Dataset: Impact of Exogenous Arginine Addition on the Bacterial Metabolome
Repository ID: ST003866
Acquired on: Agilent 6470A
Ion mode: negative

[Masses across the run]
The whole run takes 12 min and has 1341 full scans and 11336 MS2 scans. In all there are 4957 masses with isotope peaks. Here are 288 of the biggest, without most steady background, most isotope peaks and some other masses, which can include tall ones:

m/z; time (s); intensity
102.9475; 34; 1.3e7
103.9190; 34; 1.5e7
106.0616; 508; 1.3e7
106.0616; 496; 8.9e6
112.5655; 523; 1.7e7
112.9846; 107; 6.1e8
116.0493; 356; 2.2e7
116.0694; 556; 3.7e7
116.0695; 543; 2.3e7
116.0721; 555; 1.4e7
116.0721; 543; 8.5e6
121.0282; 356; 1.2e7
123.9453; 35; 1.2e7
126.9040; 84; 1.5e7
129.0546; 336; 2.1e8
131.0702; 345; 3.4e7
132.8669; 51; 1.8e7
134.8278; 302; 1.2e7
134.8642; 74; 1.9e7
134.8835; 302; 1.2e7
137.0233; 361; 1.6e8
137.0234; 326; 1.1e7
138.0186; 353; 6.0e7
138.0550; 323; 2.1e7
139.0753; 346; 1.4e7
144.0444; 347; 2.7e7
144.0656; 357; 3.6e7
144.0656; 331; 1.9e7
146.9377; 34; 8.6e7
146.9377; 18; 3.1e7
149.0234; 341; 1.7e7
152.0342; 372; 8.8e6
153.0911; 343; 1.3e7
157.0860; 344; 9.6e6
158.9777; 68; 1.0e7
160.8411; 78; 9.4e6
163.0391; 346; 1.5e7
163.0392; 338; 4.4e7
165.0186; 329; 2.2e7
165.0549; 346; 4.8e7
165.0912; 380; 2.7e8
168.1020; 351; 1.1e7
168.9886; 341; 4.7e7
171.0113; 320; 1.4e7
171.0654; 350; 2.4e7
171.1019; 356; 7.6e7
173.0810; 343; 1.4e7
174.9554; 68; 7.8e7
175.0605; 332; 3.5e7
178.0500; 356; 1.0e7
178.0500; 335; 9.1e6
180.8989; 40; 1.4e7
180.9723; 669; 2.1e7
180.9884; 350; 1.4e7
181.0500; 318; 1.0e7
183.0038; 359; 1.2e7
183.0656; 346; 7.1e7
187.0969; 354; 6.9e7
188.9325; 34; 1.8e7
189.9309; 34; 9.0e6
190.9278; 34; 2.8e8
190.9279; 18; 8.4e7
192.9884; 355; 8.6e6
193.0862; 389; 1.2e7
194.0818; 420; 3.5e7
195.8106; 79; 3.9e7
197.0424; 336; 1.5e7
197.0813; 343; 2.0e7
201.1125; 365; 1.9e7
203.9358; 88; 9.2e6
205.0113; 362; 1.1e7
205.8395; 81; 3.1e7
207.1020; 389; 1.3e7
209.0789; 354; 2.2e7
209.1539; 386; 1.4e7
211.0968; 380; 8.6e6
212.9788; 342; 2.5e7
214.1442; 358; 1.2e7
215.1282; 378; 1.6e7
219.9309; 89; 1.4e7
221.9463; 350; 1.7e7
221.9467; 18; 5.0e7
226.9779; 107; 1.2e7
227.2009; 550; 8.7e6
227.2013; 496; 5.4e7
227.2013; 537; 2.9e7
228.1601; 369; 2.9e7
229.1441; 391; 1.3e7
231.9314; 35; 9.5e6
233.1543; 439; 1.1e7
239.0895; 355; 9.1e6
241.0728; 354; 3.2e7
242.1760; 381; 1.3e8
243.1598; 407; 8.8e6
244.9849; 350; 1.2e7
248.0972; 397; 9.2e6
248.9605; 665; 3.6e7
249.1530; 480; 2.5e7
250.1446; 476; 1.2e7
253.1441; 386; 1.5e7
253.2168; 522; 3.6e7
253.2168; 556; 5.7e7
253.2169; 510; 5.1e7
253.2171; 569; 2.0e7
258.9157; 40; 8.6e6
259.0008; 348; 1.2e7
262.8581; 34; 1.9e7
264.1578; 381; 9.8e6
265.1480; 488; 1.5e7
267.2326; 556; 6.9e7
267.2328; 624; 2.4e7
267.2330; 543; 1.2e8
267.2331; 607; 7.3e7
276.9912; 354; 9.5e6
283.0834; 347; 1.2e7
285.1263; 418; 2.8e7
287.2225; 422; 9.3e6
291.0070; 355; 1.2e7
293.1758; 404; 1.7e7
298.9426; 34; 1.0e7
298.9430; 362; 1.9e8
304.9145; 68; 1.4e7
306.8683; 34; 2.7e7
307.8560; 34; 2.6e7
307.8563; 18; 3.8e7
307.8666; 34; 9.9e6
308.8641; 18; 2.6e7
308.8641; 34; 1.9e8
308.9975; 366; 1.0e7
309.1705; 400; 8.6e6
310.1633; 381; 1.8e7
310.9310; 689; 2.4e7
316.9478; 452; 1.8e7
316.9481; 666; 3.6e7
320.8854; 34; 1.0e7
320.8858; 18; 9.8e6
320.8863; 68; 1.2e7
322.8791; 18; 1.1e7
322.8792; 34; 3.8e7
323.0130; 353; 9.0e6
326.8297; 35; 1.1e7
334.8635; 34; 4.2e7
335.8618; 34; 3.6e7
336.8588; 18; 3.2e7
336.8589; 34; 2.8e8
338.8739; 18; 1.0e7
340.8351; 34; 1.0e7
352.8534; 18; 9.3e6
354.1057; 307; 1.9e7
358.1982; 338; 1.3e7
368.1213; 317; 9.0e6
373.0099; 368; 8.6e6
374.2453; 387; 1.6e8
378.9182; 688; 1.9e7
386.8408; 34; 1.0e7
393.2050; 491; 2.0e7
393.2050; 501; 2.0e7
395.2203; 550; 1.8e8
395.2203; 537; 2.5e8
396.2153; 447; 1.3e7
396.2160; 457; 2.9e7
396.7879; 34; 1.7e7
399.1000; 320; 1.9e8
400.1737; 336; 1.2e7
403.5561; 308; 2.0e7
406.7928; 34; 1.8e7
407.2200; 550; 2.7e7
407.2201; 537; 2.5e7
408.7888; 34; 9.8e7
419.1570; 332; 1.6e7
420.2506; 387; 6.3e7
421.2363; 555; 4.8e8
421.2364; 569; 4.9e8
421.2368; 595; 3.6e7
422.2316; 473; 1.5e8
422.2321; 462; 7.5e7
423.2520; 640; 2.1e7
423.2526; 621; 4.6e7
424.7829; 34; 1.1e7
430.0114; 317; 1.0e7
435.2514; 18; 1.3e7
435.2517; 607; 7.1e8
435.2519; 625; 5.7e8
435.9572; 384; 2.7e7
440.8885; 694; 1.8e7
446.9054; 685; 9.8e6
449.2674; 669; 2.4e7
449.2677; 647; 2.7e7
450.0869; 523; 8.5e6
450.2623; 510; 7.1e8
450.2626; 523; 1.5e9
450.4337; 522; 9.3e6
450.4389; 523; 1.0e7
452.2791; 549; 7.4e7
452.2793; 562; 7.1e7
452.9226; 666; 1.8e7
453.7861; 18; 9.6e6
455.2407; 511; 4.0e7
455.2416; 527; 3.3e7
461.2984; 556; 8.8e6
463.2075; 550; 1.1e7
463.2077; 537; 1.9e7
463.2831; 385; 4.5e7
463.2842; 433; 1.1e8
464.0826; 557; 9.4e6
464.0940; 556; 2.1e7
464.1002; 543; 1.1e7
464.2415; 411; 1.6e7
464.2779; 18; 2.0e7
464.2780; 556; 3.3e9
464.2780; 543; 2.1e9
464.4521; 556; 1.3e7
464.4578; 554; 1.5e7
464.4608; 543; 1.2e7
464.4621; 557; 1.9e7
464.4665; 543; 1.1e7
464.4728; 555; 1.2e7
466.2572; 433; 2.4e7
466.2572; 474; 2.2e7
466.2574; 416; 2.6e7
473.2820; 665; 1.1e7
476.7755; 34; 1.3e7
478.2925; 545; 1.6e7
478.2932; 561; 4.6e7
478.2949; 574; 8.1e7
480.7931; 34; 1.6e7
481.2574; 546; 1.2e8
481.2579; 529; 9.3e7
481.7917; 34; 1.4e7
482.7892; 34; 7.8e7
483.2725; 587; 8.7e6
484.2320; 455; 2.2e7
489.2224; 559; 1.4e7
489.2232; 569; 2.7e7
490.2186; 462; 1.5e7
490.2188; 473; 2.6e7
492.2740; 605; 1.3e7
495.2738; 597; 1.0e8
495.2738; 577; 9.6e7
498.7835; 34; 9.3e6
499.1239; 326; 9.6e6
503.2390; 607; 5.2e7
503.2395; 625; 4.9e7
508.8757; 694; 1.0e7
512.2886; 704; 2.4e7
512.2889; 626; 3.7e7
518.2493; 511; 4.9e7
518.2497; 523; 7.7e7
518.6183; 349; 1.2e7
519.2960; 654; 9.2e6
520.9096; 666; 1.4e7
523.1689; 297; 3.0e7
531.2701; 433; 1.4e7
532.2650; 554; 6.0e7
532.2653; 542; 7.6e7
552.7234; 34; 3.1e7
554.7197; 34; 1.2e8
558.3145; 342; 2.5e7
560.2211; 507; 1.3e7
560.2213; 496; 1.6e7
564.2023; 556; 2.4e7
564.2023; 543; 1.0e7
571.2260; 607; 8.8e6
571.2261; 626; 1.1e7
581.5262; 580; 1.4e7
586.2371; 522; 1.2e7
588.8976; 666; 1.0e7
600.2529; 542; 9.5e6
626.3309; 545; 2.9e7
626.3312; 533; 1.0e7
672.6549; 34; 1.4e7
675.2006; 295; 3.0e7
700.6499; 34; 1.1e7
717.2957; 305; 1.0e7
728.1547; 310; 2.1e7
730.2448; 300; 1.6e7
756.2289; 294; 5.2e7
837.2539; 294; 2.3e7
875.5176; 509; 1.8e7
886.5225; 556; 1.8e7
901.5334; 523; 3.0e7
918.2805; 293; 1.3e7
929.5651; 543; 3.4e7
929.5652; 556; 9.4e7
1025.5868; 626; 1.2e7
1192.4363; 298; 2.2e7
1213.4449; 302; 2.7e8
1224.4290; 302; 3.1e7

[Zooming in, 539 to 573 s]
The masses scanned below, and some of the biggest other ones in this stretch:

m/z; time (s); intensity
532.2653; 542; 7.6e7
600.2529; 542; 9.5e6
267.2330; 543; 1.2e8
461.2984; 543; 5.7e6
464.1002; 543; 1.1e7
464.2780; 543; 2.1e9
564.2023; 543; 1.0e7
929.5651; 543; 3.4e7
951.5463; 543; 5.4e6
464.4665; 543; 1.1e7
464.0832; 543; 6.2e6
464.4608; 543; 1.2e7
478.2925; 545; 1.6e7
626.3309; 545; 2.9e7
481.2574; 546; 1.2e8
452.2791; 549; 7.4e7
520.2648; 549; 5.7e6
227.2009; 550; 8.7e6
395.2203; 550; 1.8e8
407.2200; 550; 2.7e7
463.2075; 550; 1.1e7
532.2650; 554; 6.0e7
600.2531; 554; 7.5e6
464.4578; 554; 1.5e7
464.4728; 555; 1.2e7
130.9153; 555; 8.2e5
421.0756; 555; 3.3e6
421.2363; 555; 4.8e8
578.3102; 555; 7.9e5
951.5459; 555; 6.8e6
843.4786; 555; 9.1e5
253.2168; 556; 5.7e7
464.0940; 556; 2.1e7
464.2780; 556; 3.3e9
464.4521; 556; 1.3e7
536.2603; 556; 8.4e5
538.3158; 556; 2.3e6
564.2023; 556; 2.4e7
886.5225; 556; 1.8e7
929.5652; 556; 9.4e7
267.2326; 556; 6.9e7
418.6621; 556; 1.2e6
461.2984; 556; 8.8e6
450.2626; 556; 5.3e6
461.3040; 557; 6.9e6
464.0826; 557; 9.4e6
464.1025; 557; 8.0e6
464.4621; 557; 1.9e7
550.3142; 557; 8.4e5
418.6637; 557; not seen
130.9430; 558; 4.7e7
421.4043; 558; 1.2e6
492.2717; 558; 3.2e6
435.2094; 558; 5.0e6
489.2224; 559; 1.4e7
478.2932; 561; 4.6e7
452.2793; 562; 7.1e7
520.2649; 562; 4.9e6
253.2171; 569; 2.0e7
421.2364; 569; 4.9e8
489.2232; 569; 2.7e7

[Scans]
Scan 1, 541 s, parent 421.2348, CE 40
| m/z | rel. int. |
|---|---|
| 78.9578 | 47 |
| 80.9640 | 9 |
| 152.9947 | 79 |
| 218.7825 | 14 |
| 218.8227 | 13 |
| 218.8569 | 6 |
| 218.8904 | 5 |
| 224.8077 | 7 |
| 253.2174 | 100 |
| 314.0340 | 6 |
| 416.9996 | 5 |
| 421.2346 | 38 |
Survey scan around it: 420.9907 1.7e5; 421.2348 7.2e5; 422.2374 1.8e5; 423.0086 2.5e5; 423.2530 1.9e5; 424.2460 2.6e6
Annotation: A weak lead: LPA 17:1, C20H39O7P, [M-H]-.
Fragment ions:
- 78.9578 O3P-
- 152.9947 C3H6O5P-
- 253.2174 C16H29O2- (loss of C4H9O5P)
- 421.2346 C20H38O7P- (precursor)

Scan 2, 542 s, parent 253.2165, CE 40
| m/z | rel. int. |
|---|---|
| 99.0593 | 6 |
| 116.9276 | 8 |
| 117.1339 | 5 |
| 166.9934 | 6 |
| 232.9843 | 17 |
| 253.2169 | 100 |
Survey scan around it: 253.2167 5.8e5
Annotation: Appears at about the same time as scan 1, which has this ion among its fragments, so it may be a piece formed before the scan. Without that clue: Ion formula probably C16H29O2-. This scan alone may not settle the call.

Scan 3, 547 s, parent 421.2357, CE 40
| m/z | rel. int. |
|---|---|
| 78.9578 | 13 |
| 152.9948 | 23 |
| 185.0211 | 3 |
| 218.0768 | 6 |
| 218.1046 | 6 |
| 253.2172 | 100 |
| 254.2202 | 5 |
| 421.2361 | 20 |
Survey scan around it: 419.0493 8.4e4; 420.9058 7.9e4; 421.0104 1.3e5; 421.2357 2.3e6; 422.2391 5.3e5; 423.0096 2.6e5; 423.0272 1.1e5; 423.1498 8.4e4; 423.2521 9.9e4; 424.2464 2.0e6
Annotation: Likely formula C20H39O7P ([M-H]-, ion C20H38O7P-). Likely class: Glycerophospholipids.
Fragment ions:
- 78.9578 O3P-
- 152.9948 C3H6O5P-
- 253.2172 C16H29O2- (loss of C4H9O5P)
- 421.2361 C20H38O7P- (precursor)
Structure candidates for C20H39O7P [M-H]-, most likely first:
- CCCCCCC=CCCCCCCCC(=O)OCC(O)COP(=O)(O)OC (in silico), p=17%
- CCCCCCC=CCCCCCCCC(=O)OC(CO)COP(=O)(O)OC (in silico), p=4%
- not listed, p=79%

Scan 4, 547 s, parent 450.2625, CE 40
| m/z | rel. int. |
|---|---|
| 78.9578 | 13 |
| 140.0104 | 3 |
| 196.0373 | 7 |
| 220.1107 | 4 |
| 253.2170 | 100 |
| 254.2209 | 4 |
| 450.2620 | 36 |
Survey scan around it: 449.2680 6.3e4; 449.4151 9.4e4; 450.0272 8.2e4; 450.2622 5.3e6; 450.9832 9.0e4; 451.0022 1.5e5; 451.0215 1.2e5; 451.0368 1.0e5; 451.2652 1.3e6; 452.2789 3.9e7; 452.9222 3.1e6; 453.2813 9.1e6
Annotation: Lipid: LPE 16:1 (C21H42NO7P, [M-H]-).
Fragment ions:
- 78.9578 O3P-
- 253.2170 C16H29O2- (loss of C5H12NO5P)
- 450.2620 C21H41NO7P- (precursor)

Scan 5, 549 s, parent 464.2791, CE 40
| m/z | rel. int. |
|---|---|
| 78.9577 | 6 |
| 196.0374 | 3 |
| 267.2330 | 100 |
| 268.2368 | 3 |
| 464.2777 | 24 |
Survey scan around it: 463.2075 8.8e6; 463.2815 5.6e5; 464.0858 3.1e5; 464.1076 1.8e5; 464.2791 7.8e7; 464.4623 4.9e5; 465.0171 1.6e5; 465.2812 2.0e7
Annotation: [M-H]- of LPE 17:1, C22H44NO7P (rule-based lipid annotation).
Fragment ions:
- 78.9577 O3P-
- 267.2330 C17H31O2- (loss of C5H12NO5P)
- 464.2777 C22H43NO7P- (precursor)

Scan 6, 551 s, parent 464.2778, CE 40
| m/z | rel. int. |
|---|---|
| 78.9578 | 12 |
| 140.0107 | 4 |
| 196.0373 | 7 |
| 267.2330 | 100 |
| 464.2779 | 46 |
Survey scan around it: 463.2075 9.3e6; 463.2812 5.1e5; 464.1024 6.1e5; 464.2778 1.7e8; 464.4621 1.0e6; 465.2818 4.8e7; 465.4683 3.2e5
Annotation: LPE 17:1, C22H44NO7P, [M-H]-; lysophosphatidylethanolamine by its class-specific fragments.
Fragment ions:
- 78.9578 O3P-
- 267.2330 C17H31O2- (loss of C5H12NO5P)
- 464.2779 C22H43NO7P- (precursor)

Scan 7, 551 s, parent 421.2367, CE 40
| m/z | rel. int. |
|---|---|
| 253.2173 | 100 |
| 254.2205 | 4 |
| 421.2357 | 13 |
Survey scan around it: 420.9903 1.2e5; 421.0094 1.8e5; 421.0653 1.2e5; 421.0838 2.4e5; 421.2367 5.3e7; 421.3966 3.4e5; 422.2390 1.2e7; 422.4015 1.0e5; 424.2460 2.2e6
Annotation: Likely formula C20H39O7P ([M-H]-, ion C20H38O7P-). Likely class: Glycerophospholipids.
Fragment ions:
- 253.2173 C16H29O2- (loss of C4H9O5P)
- 421.2357 C20H38O7P- (precursor)
Structure candidates for C20H39O7P [M-H]-, most likely first:
- CCCCCCC=CCCCCCCCC(=O)OCC(O)COP(=O)(O)OC (in silico), p=17%
- CCCCCCC=CCCCCCCCC(=O)OC(CO)COP(=O)(O)OC (in silico), p=4%
- not listed, p=79%

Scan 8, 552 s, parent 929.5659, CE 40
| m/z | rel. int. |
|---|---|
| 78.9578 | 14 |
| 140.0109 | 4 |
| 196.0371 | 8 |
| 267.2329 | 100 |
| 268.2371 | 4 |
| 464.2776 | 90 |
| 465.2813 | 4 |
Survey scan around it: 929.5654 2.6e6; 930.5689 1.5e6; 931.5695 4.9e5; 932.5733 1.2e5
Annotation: Elutes with scan 5, and the two masses fit one molecule, C22H44NO7P, as [M-H]- there and [2M-H]- here. That would make the ion C44H87N2O14P2-.
Fragment ions:
- 78.9578 O3P-
- 140.0109 C2H7NO4P-
- 267.2329 C17H31O2-

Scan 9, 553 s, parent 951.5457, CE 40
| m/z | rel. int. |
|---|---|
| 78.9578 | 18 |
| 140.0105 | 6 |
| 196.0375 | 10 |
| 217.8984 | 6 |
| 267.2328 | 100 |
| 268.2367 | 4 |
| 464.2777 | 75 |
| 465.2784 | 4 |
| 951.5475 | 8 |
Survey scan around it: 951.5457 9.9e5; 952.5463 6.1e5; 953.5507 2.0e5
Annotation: Appears at about the same time as scan 5, and the two masses fit one molecule, C22H44NO7P, as [M-H]- there and [2M+Na-2H]- here. The ion is then C44H86N2NaO14P2-.
Fragment ions:
- 78.9578 O3P-
- 267.2328 C17H31O2-
- 951.5475 C44H86N2NaO14P2- (precursor)

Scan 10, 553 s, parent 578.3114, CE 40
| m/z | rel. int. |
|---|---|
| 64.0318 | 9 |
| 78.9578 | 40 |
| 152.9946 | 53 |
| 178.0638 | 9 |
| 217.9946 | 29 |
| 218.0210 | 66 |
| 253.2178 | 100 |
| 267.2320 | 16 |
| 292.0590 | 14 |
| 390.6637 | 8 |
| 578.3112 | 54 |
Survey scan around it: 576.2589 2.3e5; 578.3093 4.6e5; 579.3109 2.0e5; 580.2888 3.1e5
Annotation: Likely formula C27H50NO10P ([M-H]-, ion C27H49NO10P-). Likely class: Glycerophospholipids.
Fragment ions:
- 78.9578 O3P-
- 152.9946 C3H6O5P-
- 218.0210 C7H9NO5P-
- 253.2178 C16H29O2-
- 267.2320 C17H31O2-
- 578.3112 C27H49NO10P- (precursor)
Structure candidates for C27H50NO10P [M-H]-, most likely first:
- CCCCCCC=CCCCCCCCC(=O)OCC(O)COP(=O)(O)OCC(NC(=O)CCCC)C(=O)O, p=14%
- CCCCCCC=CCCCCCCCC(=O)NC(COP(=O)(O)OCC(O)COC(=O)CCCC)C(=O)O, p=3%
- not listed, p=83%

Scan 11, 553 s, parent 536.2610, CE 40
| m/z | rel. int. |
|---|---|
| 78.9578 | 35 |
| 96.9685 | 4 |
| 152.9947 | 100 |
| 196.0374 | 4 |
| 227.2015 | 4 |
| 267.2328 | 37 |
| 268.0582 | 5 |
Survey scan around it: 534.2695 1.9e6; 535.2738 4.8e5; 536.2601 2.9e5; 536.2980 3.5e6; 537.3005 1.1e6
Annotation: Probably PS 18:1, C24H44NO10P, as [M-H]-. The spectrum may be mixed.
Fragment ions:
- 78.9578 O3P-
- 152.9947 C3H6O5P-
- 227.2015 C14H27O2-
- 267.2328 C17H31O2-

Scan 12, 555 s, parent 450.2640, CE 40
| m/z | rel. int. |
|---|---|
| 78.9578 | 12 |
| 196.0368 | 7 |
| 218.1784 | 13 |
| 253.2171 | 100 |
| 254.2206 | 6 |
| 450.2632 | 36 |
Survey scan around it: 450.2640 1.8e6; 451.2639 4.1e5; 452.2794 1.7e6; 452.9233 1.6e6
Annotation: Fragments are those of a lysophosphatidylethanolamine. Mass fits LPE 16:1, C21H42NO7P, as [M-H]-. Double-bond position and branching are not determined.
Fragment ions:
- 78.9578 O3P-
- 196.0368 C5H11NO5P-
- 253.2171 C16H29O2- (loss of C5H12NO5P)
- 450.2632 C21H41NO7P- (precursor)

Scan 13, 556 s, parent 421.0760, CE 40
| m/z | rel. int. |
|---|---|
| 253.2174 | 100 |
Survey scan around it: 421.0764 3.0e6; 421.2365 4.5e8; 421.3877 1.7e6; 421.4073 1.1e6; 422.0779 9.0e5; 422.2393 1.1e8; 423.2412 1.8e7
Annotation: Reads as multiply charged ion. Another ion of the same compound would help confirm this. The spectrum may be mixed.

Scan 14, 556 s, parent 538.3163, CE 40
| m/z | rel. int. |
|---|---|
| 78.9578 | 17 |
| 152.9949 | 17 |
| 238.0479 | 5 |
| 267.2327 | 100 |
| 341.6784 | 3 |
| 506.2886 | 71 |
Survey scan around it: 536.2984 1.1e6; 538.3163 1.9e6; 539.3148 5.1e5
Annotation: Ion formula probably C25H49NO9P-. Another ion of the same compound would help confirm this.
Fragment ions:
- 78.9578 O3P-
- 152.9949 C3H6O5P-
- 267.2327 C17H31O2-
- 506.2886 C24H45NO8P- (loss of CH4O)

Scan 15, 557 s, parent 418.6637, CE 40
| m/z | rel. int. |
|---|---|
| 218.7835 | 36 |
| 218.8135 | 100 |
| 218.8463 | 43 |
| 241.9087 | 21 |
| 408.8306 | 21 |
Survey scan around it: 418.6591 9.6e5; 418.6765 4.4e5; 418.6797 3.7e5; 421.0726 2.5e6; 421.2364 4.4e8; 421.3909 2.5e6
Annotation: Reads as inorganic or metal-containing ion.

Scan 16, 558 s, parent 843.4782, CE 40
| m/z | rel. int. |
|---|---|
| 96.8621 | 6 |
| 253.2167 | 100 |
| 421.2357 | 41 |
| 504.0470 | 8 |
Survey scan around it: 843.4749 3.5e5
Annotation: This mass peaks at the same time as that of scan 1, and the two masses fit one molecule, C20H39O7P, as [M-H]- there and [2M-H]- here. That would make the ion C40H77O14P2-.
Fragment ions:
- 253.2167 C16H29O2-

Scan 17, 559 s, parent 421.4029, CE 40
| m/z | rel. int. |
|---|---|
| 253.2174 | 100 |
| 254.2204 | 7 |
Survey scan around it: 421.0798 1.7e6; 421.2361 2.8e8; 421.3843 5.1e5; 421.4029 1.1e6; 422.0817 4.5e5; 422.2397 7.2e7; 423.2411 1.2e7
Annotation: Likely formula C28H54O2 ([M-H]-, ion C28H53O2-). Likely class: Fatty Acyls. This scan alone may not settle the call. The spectrum may be mixed.
Fragment ions:
- 253.2174 C16H29O2- (loss of C12H24)
Structure candidates for C28H54O2 [M-H]-, most likely first:
- dodecyl hexadec-11-enoate, CCCCC=CCCCCCCCCCC(=O)OCCCCCCCCCCCC, p=26%
- not listed, p=74%

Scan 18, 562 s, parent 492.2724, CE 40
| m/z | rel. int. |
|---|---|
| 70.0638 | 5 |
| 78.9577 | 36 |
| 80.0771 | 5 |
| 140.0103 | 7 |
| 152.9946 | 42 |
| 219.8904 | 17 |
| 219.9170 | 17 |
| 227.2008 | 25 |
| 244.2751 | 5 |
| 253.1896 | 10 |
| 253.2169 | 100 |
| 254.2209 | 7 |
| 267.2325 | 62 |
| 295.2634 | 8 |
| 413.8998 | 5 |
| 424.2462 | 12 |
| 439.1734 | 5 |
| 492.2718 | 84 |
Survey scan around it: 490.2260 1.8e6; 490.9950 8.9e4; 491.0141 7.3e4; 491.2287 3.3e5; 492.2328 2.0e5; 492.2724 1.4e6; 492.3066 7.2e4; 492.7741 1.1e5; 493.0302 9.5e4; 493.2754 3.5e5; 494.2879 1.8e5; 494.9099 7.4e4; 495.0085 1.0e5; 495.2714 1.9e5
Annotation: Probably PE 18:1, C23H44NO8P, as [M-H]-.
Fragment ions:
- 78.9577 O3P-
- 140.0103 C2H7NO4P-
- 152.9946 C3H6O5P-
- 227.2008 C14H27O2-
- 253.1896 C12H30O3P-
- 253.2169 C16H29O2-
- 267.2325 C17H31O2-
- 295.2634 C19H35O2- (loss of C4H8NO6P)
- 424.2462 C19H39NO7P- (loss of C4H4O)
- 492.2718 C23H43NO8P- (precursor)

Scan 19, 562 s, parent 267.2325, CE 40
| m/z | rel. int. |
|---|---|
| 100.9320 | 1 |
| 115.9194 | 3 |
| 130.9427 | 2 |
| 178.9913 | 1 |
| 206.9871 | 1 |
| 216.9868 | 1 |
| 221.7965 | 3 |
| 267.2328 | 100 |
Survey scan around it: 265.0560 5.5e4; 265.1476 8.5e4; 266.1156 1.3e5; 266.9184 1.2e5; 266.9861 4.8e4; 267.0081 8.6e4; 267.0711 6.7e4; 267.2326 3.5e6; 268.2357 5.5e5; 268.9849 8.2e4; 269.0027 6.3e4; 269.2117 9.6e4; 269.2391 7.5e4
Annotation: This mass peaks at the same time as that of scan 5, whose fragments include this mass, so it may be a piece broken off in the ion source. From this scan alone: Composition C17H31O2-; not identified further. Possibly formed in the source.

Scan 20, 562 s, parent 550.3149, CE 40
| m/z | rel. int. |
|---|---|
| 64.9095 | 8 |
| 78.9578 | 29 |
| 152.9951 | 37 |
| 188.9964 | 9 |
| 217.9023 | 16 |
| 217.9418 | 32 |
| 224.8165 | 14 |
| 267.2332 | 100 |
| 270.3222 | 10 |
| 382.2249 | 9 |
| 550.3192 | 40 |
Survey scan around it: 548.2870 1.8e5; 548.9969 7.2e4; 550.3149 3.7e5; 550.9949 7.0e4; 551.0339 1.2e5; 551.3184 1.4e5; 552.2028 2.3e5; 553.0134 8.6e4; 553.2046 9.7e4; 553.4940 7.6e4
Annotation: Likely formula C26H50NO9P ([M-H]-, ion C26H49NO9P-). Likely class: Glycerophospholipids.
Fragment ions:
- 78.9578 O3P-
- 152.9951 C3H6O5P-
- 188.9964 C6H6O5P-
- 267.2332 C17H31O2-

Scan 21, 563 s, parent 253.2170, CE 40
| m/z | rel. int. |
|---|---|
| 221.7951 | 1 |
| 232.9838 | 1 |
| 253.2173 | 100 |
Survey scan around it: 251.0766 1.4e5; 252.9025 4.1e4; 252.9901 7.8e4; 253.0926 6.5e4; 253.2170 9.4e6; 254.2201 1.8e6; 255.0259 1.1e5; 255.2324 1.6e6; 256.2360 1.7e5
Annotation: This mass peaks at the same time as that of scan 1, whose fragments include this mass, so it may be a piece formed before the scan. Without that clue: Ion formula probably C16H29O2-. This scan alone may not settle the call.

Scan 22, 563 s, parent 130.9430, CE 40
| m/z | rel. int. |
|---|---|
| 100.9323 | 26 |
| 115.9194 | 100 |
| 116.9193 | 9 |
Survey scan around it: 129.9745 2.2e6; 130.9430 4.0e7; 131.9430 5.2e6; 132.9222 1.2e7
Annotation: Reads as inorganic or metal-containing ion.

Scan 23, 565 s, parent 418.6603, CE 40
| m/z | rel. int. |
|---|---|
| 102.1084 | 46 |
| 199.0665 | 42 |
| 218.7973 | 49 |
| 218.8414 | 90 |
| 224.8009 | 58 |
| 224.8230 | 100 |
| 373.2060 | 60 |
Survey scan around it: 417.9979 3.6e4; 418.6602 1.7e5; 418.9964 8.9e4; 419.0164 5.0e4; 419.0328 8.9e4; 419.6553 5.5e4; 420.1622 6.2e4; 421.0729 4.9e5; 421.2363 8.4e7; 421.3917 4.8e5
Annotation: Reads as inorganic or metal-containing ion. The spectrum may be mixed.

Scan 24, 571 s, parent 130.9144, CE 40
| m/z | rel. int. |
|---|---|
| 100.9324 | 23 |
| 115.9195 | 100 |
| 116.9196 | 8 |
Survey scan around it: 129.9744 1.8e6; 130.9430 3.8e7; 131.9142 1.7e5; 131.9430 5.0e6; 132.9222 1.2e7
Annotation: Reads as inorganic or metal-containing ion. The spectrum may be mixed.

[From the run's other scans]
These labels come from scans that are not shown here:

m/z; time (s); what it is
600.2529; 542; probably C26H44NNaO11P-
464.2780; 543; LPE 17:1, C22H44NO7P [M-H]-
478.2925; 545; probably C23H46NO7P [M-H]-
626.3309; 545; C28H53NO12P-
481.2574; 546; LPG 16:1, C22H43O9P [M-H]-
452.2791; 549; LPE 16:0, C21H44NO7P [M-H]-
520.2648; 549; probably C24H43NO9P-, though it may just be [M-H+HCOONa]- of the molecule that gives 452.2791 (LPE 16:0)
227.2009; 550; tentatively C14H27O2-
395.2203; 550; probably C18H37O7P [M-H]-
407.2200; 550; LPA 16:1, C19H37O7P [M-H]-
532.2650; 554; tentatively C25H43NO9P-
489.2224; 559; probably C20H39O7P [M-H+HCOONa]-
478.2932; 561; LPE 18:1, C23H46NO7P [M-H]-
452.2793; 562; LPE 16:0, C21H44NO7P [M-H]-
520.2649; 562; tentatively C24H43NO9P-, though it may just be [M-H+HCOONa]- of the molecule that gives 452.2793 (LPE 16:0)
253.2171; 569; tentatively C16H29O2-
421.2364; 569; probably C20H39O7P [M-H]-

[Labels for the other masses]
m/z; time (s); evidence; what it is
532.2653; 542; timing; probably [M-H+HCOONa]- of the molecule that gives 464.2780 (LPE 17:1)
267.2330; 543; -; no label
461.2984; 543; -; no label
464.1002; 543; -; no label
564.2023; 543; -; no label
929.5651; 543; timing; probably [2M-H]- of the molecule that gives 464.2780 (LPE 17:1)
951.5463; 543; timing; probably [2M+Na-2H]- of the molecule that gives 464.2780 (LPE 17:1)
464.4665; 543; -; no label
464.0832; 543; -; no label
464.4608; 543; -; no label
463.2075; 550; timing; probably [M-H+HCOONa]- of the molecule that gives 395.2203 (C18H37O7P)
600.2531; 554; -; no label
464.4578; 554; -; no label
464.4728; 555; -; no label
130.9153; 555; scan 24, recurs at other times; probably an inorganic or metal-containing ion (perhaps background, or a peak's tail)
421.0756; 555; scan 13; probably a multiply charged ion
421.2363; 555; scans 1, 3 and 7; tentatively LPA 17:1, C20H39O7P [M-H]-
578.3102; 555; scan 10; probably C27H50NO10P [M-H]-
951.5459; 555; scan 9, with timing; probably [2M+Na-2H]- of the molecule that gives 464.2780 (LPE 17:1)
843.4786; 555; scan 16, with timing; probably [2M-H]- of the molecule that gives 421.2363 (tentatively LPA 17:1)
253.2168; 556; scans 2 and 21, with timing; C16H29O2-, probably an in-source fragment of the molecule that gives 421.2363 (tentatively LPA 17:1)
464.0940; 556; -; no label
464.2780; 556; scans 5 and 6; LPE 17:1, C22H44NO7P [M-H]-
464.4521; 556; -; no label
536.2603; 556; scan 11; likely PS 18:1, C24H44NO10P [M-H]- (the spectrum may be mixed)
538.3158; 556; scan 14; tentatively C25H49NO9P-
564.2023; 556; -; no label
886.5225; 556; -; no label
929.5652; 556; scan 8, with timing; probably [2M-H]- of the molecule that gives 464.2780 (LPE 17:1)
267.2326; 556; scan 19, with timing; C17H31O2-, probably an in-source fragment of the molecule that gives 464.2780 (LPE 17:1)
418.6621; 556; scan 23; probably an inorganic or metal-containing ion
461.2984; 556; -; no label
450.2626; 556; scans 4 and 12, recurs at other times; LPE 16:1, C21H42NO7P [M-H]- (perhaps background, or a peak's tail)
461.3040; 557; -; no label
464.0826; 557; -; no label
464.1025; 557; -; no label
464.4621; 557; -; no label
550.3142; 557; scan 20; probably C26H50NO9P [M-H]-
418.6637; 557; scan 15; probably an inorganic or metal-containing ion (not in the survey scan, so doubtful)
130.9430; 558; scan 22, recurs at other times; probably an inorganic or metal-containing ion (perhaps background, or a peak's tail)
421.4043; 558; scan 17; probably C28H54O2 [M-H]- (the spectrum may be mixed)
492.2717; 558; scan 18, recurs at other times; likely PE 18:1, C23H44NO8P [M-H]- (perhaps background, or a peak's tail)
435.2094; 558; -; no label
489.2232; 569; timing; probably [M-H+HCOONa]- of the molecule that gives 421.2364 (C20H39O7P)

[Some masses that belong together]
- At 543 s, 4 masses probably come from one molecule, LPE 17:1 (C22H44NO7P): 464.2780 [M-H]-, 532.2653 [M-H+HCOONa]-, 929.5651 [2M-H]- and 951.5463 [2M+Na-2H]-.
- At 550 s, 2 masses probably come from one molecule, C18H37O7P: 395.2203 [M-H]- and 463.2075 [M-H+HCOONa]-.
- At 555 s, 3 masses probably come from one molecule, tentatively LPA 17:1 (C20H39O7P): 421.2363 [M-H]-, 843.4786 [2M-H]- and 253.2168 fragment.
- At 556 s, 4 masses probably come from one molecule, LPE 17:1 (C22H44NO7P): 464.2780 [M-H]-, 929.5652 [2M-H]-, 951.5459 [2M+Na-2H]- and 267.2326 fragment.
- At 569 s, 2 masses probably come from one molecule, C20H39O7P: 421.2364 [M-H]- and 489.2232 [M-H+HCOONa]-.